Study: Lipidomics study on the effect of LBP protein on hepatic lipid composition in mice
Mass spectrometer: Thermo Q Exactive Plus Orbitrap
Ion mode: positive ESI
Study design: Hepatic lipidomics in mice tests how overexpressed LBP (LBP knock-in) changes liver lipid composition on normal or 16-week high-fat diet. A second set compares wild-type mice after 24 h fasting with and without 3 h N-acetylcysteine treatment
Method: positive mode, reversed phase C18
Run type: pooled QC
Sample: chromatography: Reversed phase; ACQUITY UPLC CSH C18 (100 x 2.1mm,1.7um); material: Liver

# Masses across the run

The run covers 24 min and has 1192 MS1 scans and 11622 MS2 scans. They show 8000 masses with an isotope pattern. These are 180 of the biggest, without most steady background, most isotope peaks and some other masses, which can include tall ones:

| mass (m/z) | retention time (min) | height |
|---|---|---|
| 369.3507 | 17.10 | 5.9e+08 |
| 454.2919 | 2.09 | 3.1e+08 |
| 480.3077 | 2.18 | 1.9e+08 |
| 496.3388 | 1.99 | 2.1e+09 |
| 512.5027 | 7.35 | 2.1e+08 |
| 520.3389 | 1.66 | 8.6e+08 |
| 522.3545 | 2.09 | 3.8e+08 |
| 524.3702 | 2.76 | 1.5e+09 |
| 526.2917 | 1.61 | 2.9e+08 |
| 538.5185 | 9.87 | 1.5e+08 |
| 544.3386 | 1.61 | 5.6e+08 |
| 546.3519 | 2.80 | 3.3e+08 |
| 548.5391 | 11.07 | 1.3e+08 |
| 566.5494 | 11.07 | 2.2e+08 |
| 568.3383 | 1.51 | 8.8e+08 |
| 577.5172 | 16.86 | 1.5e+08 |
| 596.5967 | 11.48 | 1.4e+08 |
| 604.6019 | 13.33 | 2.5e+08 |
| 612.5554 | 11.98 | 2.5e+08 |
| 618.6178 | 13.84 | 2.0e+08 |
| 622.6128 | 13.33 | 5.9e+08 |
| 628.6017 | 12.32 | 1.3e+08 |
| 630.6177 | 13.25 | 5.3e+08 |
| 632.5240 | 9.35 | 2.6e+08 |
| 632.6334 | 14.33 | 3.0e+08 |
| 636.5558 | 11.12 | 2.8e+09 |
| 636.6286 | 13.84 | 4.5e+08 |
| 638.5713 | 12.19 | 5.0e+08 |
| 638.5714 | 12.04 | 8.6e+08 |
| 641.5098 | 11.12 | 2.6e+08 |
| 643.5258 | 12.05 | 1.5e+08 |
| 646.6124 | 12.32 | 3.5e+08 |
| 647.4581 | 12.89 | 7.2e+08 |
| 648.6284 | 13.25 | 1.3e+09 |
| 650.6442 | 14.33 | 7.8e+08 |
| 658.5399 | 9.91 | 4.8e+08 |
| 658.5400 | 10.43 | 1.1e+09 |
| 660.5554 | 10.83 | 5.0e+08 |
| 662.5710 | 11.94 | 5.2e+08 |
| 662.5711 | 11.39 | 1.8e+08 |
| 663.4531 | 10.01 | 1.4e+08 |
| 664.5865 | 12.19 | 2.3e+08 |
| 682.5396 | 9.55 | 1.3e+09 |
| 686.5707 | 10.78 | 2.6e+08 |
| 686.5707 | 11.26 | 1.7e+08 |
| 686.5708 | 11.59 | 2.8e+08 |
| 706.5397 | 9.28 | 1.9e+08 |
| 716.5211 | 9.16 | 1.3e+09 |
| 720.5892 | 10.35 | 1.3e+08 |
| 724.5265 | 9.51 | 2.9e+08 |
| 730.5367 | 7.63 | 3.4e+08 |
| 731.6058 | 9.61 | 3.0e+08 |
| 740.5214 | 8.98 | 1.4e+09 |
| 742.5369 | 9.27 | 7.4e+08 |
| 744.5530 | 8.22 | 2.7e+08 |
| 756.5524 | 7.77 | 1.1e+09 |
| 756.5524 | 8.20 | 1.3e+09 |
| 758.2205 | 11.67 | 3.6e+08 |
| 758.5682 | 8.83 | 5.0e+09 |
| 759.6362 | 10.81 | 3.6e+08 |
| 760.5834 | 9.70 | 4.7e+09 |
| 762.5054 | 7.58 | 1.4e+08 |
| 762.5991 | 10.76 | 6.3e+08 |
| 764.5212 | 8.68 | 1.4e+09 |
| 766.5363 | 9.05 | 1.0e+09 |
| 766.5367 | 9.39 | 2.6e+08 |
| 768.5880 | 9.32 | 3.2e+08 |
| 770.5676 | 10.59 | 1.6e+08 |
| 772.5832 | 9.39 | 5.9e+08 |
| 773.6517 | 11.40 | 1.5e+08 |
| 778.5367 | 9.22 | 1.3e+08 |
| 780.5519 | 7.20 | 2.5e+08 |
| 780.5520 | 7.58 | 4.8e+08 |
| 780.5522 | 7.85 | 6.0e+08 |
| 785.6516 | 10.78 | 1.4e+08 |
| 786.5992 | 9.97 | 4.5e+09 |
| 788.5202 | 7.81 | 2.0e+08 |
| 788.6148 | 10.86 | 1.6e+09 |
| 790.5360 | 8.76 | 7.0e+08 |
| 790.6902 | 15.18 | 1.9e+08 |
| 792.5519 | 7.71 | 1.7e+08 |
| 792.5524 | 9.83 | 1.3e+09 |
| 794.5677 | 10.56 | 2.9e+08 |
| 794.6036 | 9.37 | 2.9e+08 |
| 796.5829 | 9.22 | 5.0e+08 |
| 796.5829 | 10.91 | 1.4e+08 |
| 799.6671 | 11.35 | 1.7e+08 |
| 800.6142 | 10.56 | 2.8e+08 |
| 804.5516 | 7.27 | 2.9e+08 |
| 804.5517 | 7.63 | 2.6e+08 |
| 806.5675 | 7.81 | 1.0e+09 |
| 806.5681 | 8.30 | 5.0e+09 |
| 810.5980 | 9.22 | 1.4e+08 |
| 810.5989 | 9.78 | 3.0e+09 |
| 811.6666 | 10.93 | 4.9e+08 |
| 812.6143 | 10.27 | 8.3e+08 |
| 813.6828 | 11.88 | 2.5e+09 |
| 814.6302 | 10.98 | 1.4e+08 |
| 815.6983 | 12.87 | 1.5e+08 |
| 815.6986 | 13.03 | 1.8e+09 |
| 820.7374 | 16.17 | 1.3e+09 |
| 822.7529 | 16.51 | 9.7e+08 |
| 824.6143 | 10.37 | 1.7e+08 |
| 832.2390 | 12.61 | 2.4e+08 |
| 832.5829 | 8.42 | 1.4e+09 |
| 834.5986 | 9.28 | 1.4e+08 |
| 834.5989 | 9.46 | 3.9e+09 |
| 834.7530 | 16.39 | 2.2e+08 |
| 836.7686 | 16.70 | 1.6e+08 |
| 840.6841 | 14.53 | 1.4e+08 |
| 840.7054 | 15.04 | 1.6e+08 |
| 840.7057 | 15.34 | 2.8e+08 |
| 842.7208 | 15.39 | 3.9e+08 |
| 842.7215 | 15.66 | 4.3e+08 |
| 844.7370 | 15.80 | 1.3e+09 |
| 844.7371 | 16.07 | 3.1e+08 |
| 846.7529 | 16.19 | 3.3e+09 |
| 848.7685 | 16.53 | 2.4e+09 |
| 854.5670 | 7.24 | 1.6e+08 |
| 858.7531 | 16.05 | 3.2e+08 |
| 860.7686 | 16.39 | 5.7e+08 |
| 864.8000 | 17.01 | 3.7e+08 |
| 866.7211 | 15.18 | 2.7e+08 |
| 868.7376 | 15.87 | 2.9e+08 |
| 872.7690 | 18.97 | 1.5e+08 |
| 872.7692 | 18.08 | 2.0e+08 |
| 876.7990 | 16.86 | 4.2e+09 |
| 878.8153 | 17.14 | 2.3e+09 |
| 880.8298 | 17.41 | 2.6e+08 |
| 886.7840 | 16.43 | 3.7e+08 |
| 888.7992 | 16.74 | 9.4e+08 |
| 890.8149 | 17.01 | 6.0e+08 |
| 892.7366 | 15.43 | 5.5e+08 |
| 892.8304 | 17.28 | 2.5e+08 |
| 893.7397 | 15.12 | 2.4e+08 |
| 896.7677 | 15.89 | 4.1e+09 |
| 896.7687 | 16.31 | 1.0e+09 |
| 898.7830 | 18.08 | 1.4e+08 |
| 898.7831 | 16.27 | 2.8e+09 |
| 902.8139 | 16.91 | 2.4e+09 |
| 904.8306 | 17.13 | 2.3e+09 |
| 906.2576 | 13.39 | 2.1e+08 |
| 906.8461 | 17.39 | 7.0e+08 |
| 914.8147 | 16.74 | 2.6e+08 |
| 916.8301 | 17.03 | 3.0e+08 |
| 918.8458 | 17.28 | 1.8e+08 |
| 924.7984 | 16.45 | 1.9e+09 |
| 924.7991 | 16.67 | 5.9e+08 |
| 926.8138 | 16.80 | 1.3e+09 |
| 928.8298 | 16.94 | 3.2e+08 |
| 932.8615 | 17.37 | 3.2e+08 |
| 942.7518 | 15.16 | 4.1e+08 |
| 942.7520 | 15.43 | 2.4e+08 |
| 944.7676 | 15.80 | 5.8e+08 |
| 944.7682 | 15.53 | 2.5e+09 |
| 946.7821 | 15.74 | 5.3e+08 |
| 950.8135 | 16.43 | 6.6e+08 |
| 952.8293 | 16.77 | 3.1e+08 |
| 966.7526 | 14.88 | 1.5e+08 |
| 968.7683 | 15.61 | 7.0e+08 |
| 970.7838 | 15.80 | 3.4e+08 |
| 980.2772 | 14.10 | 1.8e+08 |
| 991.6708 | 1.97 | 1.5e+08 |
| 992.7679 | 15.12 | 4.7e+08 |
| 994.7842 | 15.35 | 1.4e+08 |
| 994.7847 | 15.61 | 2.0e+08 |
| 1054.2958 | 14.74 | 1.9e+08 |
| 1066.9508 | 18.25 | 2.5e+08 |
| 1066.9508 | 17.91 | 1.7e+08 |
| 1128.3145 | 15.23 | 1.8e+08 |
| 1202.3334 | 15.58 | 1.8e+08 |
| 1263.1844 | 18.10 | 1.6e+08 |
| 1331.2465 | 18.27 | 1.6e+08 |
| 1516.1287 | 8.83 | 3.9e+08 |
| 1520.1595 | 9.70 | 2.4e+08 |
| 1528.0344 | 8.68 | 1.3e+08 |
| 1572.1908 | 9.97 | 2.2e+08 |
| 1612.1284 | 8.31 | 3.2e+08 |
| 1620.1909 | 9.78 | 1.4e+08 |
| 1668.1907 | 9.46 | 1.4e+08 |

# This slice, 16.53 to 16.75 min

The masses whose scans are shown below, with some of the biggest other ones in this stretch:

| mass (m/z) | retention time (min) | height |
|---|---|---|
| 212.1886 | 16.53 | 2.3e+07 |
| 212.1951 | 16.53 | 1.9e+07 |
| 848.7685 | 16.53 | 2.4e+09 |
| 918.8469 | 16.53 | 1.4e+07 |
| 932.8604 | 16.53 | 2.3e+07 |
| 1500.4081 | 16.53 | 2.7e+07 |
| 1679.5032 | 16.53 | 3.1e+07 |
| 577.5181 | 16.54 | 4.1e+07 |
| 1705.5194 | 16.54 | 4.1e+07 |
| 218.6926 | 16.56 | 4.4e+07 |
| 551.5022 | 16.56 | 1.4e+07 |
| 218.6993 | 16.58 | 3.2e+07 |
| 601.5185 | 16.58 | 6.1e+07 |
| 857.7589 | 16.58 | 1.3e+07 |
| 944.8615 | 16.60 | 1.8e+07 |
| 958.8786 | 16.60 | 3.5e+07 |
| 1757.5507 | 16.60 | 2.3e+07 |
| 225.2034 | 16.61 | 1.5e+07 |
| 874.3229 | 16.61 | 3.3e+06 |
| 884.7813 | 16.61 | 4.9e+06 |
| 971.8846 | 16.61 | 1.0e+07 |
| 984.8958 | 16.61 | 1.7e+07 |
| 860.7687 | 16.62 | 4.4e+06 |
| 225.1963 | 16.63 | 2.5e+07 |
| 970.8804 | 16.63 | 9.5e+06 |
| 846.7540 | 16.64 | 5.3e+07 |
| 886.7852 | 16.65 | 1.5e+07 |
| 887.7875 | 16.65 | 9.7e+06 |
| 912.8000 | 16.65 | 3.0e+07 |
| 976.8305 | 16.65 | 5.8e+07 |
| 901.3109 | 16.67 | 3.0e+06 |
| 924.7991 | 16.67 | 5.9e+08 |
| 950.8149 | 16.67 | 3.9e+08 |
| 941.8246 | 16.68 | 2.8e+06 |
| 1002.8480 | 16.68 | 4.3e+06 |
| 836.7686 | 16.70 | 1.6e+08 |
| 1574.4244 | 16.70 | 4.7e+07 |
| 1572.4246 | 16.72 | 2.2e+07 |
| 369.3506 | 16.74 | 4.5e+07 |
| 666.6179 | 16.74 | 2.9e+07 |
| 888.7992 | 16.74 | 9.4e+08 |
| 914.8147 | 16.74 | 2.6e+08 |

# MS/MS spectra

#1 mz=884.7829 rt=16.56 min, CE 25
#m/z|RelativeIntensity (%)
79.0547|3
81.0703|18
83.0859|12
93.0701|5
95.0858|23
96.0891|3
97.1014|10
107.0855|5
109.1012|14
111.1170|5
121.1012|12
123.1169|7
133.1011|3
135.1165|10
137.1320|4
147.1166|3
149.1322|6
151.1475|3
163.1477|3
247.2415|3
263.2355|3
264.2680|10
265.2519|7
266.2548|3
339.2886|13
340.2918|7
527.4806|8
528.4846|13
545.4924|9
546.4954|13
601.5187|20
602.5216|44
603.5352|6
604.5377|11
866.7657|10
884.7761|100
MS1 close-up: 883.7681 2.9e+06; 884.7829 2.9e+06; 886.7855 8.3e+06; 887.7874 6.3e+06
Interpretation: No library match. No formula scored well. Small ions: 149.1322 C11H17+, 147.1166 C11H15+, 135.1165 C10H15+, 133.1011 C10H13+, 123.1169 C9H15+, 121.1012 C9H13+, 111.1170 C8H15+, 109.1012 C8H13+, 107.0855 C8H11+, 97.1014 C7H13+, 95.0858 C7H11+, 93.0701 C7H9+, 83.0859 C6H11+, 81.0703 C6H9+, 79.0547 C6H7+.

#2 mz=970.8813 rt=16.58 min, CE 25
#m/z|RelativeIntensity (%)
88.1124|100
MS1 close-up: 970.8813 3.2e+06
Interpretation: Tentative composition C62H116NO6+. This scan alone may not settle the call. Estimated probability 0.89.

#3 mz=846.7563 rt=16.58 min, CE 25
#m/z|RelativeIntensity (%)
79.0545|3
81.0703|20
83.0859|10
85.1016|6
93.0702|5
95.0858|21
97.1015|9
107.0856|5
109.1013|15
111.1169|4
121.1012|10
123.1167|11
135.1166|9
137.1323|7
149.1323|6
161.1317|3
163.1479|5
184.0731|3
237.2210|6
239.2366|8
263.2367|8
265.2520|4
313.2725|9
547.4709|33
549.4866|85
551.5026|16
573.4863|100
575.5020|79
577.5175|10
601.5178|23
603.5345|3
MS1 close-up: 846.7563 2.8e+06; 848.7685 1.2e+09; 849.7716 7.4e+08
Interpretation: [M+NH4]+ of TG 50:3, C53H96O6 (rule-based lipid annotation).
Peak assignments:
  81.0703 C6H9+
  83.0859 C6H11+
  85.1016 C6H13+
  93.0702 C7H9+
  95.0858 C7H11+
  97.1015 C7H13+
  107.0856 C8H11+
  109.1013 C8H13+
  111.1169 C8H15+
  121.1012 C9H13+
  123.1167 C9H15+
  135.1166 C10H15+
  137.1323 C10H17+
  149.1323 C11H17+
  163.1479 C12H19+
  237.2210 C16H29O+
  239.2366 C16H31O+
  263.2367 C18H31O+
  265.2520 C18H33O+
  547.4709 C35H63O4+
  549.4866 C35H65O4+
  551.5026 C35H67O4+
  573.4863 C37H65O4+
  575.5020 C37H67O4+
  577.5175 C37H69O4+
  601.5178 C39H69O4+

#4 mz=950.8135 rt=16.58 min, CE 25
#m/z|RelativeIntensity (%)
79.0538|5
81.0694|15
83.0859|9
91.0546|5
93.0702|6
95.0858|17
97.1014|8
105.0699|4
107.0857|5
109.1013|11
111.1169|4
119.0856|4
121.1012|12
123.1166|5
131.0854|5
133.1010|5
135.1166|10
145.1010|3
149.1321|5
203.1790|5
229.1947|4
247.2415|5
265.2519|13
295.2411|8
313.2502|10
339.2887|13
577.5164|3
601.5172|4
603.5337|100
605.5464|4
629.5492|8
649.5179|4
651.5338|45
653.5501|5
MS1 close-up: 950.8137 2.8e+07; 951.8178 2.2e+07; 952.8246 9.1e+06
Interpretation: [M+NH4]+ of TG 58:7, C61H104O6 (rule-based lipid annotation). Sum composition; the individual chains are not resolved.
Peak assignments:
  79.0538 C6H7+
  81.0694 C6H9+
  83.0859 C6H11+
  91.0546 C7H7+
  93.0702 C7H9+
  95.0858 C7H11+
  97.1014 C7H13+
  105.0699 C8H9+
  107.0857 C8H11+
  109.1013 C8H13+
  111.1169 C8H15+
  119.0856 C9H11+
  121.1012 C9H13+
  123.1166 C9H15+
  131.0854 C10H11+
  133.1010 C10H13+
  135.1166 C10H15+
  149.1321 C11H17+
  203.1790 C15H23+
  247.2415 C18H31+
  265.2519 C18H33O+
  339.2887 C21H39O3+
  603.5337 C39H71O4+
  629.5492 C41H73O4+
  651.5338 C43H71O4+
  653.5501 C43H73O4+

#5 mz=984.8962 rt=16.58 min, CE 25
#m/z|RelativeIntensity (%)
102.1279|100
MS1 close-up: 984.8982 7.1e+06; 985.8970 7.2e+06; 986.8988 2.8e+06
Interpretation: Tentative composition C63H118NO6+. This scan alone may not settle the call. Estimated probability 0.82.

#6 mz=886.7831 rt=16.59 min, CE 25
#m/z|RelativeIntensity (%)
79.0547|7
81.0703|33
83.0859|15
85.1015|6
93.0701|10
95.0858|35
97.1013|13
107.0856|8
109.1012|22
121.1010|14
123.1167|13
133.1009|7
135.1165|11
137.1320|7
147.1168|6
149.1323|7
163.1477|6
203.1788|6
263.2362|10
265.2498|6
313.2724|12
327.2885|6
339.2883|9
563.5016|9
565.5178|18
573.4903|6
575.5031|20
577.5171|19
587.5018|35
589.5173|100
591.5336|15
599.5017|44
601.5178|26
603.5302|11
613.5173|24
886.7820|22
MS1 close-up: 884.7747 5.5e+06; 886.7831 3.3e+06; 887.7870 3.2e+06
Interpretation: Level 3: TG 53:4 | C56H100O6 | [M+NH4]+. Sum composition; the individual chains are not resolved.
Peak assignments:
  79.0547 C6H7+
  81.0703 C6H9+
  83.0859 C6H11+
  85.1015 C6H13+
  93.0701 C7H9+
  95.0858 C7H11+
  97.1013 C7H13+
  107.0856 C8H11+
  109.1012 C8H13+
  121.1010 C9H13+
  123.1167 C9H15+
  133.1009 C10H13+
  135.1165 C10H15+
  137.1320 C10H17+
  147.1168 C11H15+
  149.1323 C11H17+
  163.1477 C12H19+
  565.5178 C36H69O4+
  573.4903 C37H65O4+
  575.5031 C37H67O4+
  587.5018 C38H67O4+
  591.5336 C38H71O4+
  601.5178 C39H69O4+
  613.5173 C40H69O4+
  886.7820 precursor

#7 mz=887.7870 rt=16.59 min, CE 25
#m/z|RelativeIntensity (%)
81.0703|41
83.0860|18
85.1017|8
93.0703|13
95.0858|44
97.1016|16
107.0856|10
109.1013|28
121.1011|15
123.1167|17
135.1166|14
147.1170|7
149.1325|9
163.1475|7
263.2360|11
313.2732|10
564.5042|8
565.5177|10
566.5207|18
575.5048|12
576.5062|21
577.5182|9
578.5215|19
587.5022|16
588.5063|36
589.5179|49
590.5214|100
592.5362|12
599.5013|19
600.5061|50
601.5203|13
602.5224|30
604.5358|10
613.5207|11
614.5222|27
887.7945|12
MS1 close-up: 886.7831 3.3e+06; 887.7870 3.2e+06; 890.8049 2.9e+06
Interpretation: Ion formula C56H104NO6+; adduct and structure open. The selected precursor is its M+1 isotope peak.

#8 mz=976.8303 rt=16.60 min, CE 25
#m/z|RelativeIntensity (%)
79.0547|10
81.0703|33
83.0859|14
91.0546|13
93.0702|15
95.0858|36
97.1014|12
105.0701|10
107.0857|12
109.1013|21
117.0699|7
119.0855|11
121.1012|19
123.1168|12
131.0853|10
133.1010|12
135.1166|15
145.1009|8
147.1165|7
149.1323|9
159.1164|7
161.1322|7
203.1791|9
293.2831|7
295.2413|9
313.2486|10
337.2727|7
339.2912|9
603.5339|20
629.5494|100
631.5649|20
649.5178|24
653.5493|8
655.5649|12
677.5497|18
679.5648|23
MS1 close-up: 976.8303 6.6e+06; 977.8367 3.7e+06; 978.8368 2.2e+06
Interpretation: Level 3: TG 60:8 | C63H106O6 | [M+NH4]+. Sum composition; the individual chains are not resolved.
Peak assignments:
  79.0547 C6H7+
  81.0703 C6H9+
  83.0859 C6H11+
  91.0546 C7H7+
  93.0702 C7H9+
  95.0858 C7H11+
  97.1014 C7H13+
  105.0701 C8H9+
  107.0857 C8H11+
  109.1013 C8H13+
  117.0699 C9H9+
  119.0855 C9H11+
  121.1012 C9H13+
  123.1168 C9H15+
  131.0853 C10H11+
  133.1010 C10H13+
  135.1166 C10H15+
  145.1009 C11H13+
  147.1165 C11H15+
  149.1323 C11H17+
  159.1164 C12H15+
  161.1322 C12H17+
  203.1791 C15H23+
  295.2413 C22H31+
  339.2912 C21H39O3+
  603.5339 C39H71O4+
  629.5494 C41H73O4+
  631.5649 C41H75O4+
  649.5178 C43H69O4+
  653.5493 C43H73O4+
  655.5649 C43H75O4+
  677.5497 C45H73O4+
  679.5648 C45H75O4+

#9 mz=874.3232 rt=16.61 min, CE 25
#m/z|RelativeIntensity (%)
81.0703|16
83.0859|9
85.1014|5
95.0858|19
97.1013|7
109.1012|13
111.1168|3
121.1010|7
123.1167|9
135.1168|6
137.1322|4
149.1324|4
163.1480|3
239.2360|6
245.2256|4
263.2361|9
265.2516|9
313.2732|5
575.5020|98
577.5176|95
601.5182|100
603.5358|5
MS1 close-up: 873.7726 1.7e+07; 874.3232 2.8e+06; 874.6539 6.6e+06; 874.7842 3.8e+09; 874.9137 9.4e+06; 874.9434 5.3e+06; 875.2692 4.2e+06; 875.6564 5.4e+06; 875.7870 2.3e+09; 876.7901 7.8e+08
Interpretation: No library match. No formula scored well. Small ions: 135.1168 C10H15+, 123.1167 C9H15+, 121.1010 C9H13+, 109.1012 C8H13+, 97.1013 C7H13+, 95.0858 C7H11+, 83.0859 C6H11+, 81.0703 C6H9+. The spectrum may be mixed.

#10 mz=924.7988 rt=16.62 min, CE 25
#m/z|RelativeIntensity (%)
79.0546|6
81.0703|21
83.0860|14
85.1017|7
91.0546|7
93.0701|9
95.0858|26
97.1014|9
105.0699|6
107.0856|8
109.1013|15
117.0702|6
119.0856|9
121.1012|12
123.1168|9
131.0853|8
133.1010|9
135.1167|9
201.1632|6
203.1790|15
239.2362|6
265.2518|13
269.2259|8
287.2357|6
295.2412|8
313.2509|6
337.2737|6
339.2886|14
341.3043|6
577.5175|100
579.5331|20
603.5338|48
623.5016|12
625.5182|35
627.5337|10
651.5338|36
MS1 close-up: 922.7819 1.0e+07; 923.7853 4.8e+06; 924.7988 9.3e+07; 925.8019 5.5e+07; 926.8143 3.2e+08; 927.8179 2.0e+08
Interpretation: Lipid: TG 56:6 (C59H102O6, [M+NH4]+). Only the total of carbons and double bonds is known.
Peak assignments:
  79.0546 C6H7+
  81.0703 C6H9+
  83.0860 C6H11+
  85.1017 C6H13+
  91.0546 C7H7+
  93.0701 C7H9+
  95.0858 C7H11+
  97.1014 C7H13+
  105.0699 C8H9+
  107.0856 C8H11+
  109.1013 C8H13+
  117.0702 C9H9+
  119.0856 C9H11+
  121.1012 C9H13+
  123.1168 C9H15+
  131.0853 C10H11+
  133.1010 C10H13+
  135.1167 C10H15+
  201.1632 C15H21+
  203.1790 C15H23+
  269.2259 C20H29+
  337.2737 C21H37O3+
  339.2886 C21H39O3+
  341.3043 C21H41O3+
  577.5175 C37H69O4+
  579.5331 C37H71O4+
  603.5338 C39H71O4+
  625.5182 C41H69O4+
  627.5337 C41H71O4+
  651.5338 C43H71O4+

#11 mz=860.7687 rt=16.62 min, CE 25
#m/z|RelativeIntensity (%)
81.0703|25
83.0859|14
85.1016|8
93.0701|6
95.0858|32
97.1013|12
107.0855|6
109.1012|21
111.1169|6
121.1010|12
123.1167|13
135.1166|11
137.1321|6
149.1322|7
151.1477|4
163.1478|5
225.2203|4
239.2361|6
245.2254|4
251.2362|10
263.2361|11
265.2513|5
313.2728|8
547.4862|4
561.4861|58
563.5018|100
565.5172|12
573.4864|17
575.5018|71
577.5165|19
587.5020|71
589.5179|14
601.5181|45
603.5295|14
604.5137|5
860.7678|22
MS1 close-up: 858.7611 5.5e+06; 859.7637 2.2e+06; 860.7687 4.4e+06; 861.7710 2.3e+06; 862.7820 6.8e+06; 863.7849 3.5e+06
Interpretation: Level 3: TG 51:3 | C54H98O6 | [M+NH4]+. Only the total of carbons and double bonds is known.
Peak assignments:
  81.0703 C6H9+
  83.0859 C6H11+
  85.1016 C6H13+
  93.0701 C7H9+
  95.0858 C7H11+
  97.1013 C7H13+
  107.0855 C8H11+
  109.1012 C8H13+
  111.1169 C8H15+
  121.1010 C9H13+
  123.1167 C9H15+
  135.1166 C10H15+
  137.1321 C10H17+
  149.1322 C11H17+
  163.1478 C12H19+
  563.5018 C36H67O4+
  573.4864 C37H65O4+
  575.5018 C37H67O4+
  587.5020 C38H67O4+
  589.5179 C38H69O4+
  601.5181 C39H69O4+
  860.7678 precursor

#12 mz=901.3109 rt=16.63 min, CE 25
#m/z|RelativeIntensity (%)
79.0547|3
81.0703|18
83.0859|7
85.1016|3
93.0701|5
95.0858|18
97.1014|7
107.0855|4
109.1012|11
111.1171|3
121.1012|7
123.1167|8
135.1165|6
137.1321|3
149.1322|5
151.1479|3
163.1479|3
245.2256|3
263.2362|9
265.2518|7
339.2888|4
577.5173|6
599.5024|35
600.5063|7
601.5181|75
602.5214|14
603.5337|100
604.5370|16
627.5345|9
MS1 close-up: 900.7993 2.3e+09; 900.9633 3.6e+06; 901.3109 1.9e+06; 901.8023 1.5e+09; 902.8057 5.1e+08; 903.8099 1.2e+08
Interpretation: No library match. No formula scored well. Small ions: 135.1165 C10H15+, 123.1167 C9H15+, 121.1012 C9H13+, 109.1012 C8H13+, 97.1014 C7H13+, 95.0858 C7H11+, 93.0701 C7H9+, 83.0859 C6H11+, 81.0703 C6H9+. The spectrum may be mixed.

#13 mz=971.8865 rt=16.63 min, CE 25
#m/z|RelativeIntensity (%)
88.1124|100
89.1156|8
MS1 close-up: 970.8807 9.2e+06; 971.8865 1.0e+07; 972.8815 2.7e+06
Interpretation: Tentative composition C62H116NO6+. The selected precursor is its M+1 isotope peak. Estimated probability 0.87.

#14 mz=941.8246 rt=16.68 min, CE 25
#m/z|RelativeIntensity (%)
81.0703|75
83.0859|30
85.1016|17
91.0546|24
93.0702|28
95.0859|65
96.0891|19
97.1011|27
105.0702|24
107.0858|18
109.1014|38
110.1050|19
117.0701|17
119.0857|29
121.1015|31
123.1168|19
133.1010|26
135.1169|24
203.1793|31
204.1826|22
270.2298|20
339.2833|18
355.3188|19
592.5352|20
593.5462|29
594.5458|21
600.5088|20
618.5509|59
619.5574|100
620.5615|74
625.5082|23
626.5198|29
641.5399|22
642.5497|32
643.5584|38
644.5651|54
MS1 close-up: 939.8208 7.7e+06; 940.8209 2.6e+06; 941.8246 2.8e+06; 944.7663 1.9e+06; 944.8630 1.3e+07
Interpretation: Ion formula C59H109N2O6+; adduct and structure open. Another ion of the same compound would help confirm this. Estimated probability 0.96.
Peak assignments:
  81.0703 C6H9+
  83.0859 C6H11+
  85.1016 C6H13+
  91.0546 C7H7+
  93.0702 C7H9+
  95.0859 C7H11+
  97.1011 C7H13+
  105.0702 C8H9+
  107.0858 C8H11+
  109.1014 C8H13+
  117.0701 C9H9+
  119.0857 C9H11+
  121.1015 C9H13+
  123.1168 C9H15+
  133.1010 C10H13+
  135.1169 C10H15+
  203.1793 C15H23+
  592.5352 C40H68N2O+•
  594.5458 C37H72NO4+
  619.5574 C39H73NO4+•
  620.5615 C39H74NO4+
  625.5082 C40H67NO4+•
  641.5399 C41H71NO4+•
  642.5497 C41H72NO4+
  644.5651 C41H74NO4+

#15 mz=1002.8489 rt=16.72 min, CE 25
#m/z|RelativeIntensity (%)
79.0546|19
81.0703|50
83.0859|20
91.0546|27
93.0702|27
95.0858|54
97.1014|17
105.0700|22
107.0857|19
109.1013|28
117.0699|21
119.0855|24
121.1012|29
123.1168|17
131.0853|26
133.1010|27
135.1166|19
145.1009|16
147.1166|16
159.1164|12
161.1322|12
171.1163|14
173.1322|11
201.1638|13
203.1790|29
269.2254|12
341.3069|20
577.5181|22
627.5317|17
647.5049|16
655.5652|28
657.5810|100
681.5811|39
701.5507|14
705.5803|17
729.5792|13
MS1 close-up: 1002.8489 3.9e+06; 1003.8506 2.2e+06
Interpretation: Likely formula C65H108O6 ([M+NH4]+, ion C65H112NO6+). Estimated probability 0.98. Likely class: Glycerolipids.
Peak assignments:
  79.0546 C6H7+
  81.0703 C6H9+
  83.0859 C6H11+
  91.0546 C7H7+
  93.0702 C7H9+
  95.0858 C7H11+
  97.1014 C7H13+
  105.0700 C8H9+
  107.0857 C8H11+
  109.1013 C8H13+
  117.0699 C9H9+
  119.0855 C9H11+
  121.1012 C9H13+
  123.1168 C9H15+
  131.0853 C10H11+
  133.1010 C10H13+
  135.1166 C10H15+
  145.1009 C11H13+
  147.1166 C11H15+
  159.1164 C12H15+
  161.1322 C12H17+
  171.1163 C13H15+
  173.1322 C13H17+
  201.1638 C15H21+
  203.1790 C15H23+
  341.3069 C21H41O3+
  577.5181 C37H69O4+
  647.5049 C43H67O4+
  655.5652 C43H75O4+
  657.5810 C43H77O4+
  681.5811 C45H77O4+
  701.5507 C47H73O4+
  705.5803 C47H77O4+

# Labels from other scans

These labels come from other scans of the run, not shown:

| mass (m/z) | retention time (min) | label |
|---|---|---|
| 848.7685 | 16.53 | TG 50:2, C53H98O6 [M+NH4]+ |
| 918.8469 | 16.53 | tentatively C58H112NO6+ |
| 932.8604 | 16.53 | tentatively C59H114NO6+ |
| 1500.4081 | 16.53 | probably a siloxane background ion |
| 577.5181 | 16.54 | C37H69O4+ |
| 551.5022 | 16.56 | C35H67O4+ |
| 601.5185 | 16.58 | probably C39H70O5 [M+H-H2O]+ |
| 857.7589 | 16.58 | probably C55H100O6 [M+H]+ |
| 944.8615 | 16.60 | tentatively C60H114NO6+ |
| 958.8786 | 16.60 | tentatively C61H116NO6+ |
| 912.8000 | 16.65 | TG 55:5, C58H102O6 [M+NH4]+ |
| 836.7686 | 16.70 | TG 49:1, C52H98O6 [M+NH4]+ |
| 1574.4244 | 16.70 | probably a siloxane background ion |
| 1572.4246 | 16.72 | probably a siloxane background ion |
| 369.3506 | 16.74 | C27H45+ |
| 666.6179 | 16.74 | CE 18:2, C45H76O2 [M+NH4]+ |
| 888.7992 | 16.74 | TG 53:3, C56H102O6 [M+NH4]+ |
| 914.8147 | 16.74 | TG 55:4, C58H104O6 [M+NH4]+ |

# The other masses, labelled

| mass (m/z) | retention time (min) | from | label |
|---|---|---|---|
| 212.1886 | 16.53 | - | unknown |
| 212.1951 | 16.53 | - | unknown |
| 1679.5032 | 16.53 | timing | probably [2M+NH4]+ of the molecule that gives 848.7685 (TG 50:2) |
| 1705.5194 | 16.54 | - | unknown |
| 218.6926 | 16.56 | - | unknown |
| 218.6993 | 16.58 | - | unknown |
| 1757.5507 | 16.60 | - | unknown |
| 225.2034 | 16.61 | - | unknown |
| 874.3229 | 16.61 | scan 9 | unknown |
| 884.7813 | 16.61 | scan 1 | unknown |
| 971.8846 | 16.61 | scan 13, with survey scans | probably an isotope peak of 970.8804 |
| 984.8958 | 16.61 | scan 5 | tentatively C63H118NO6+ |
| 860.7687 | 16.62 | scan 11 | TG 51:3, C54H98O6 [M+NH4]+ |
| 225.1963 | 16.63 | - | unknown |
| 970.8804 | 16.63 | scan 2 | tentatively C62H116NO6+ |
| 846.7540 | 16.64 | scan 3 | TG 50:3, C53H96O6 [M+NH4]+ |
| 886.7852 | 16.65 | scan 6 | TG 53:4, C56H100O6 [M+NH4]+ |
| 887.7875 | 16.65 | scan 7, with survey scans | probably an isotope peak of 886.7852 |
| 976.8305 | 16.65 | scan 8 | TG 60:8, C63H106O6 [M+NH4]+ |
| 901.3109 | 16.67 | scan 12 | unknown |
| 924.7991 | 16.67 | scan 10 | TG 56:6, C59H102O6 [M+NH4]+ |
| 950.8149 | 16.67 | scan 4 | TG 58:7, C61H104O6 [M+NH4]+ |
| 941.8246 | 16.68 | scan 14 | probably C59H109N2O6+ |
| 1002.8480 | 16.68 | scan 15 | probably C65H108O6 [M+NH4]+ |

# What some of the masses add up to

- At 16.53 min, 2 masses probably come from one molecule, TG 50:2 (C53H98O6): 848.7685 [M+NH4]+ and 1679.5032 [2M+NH4]+.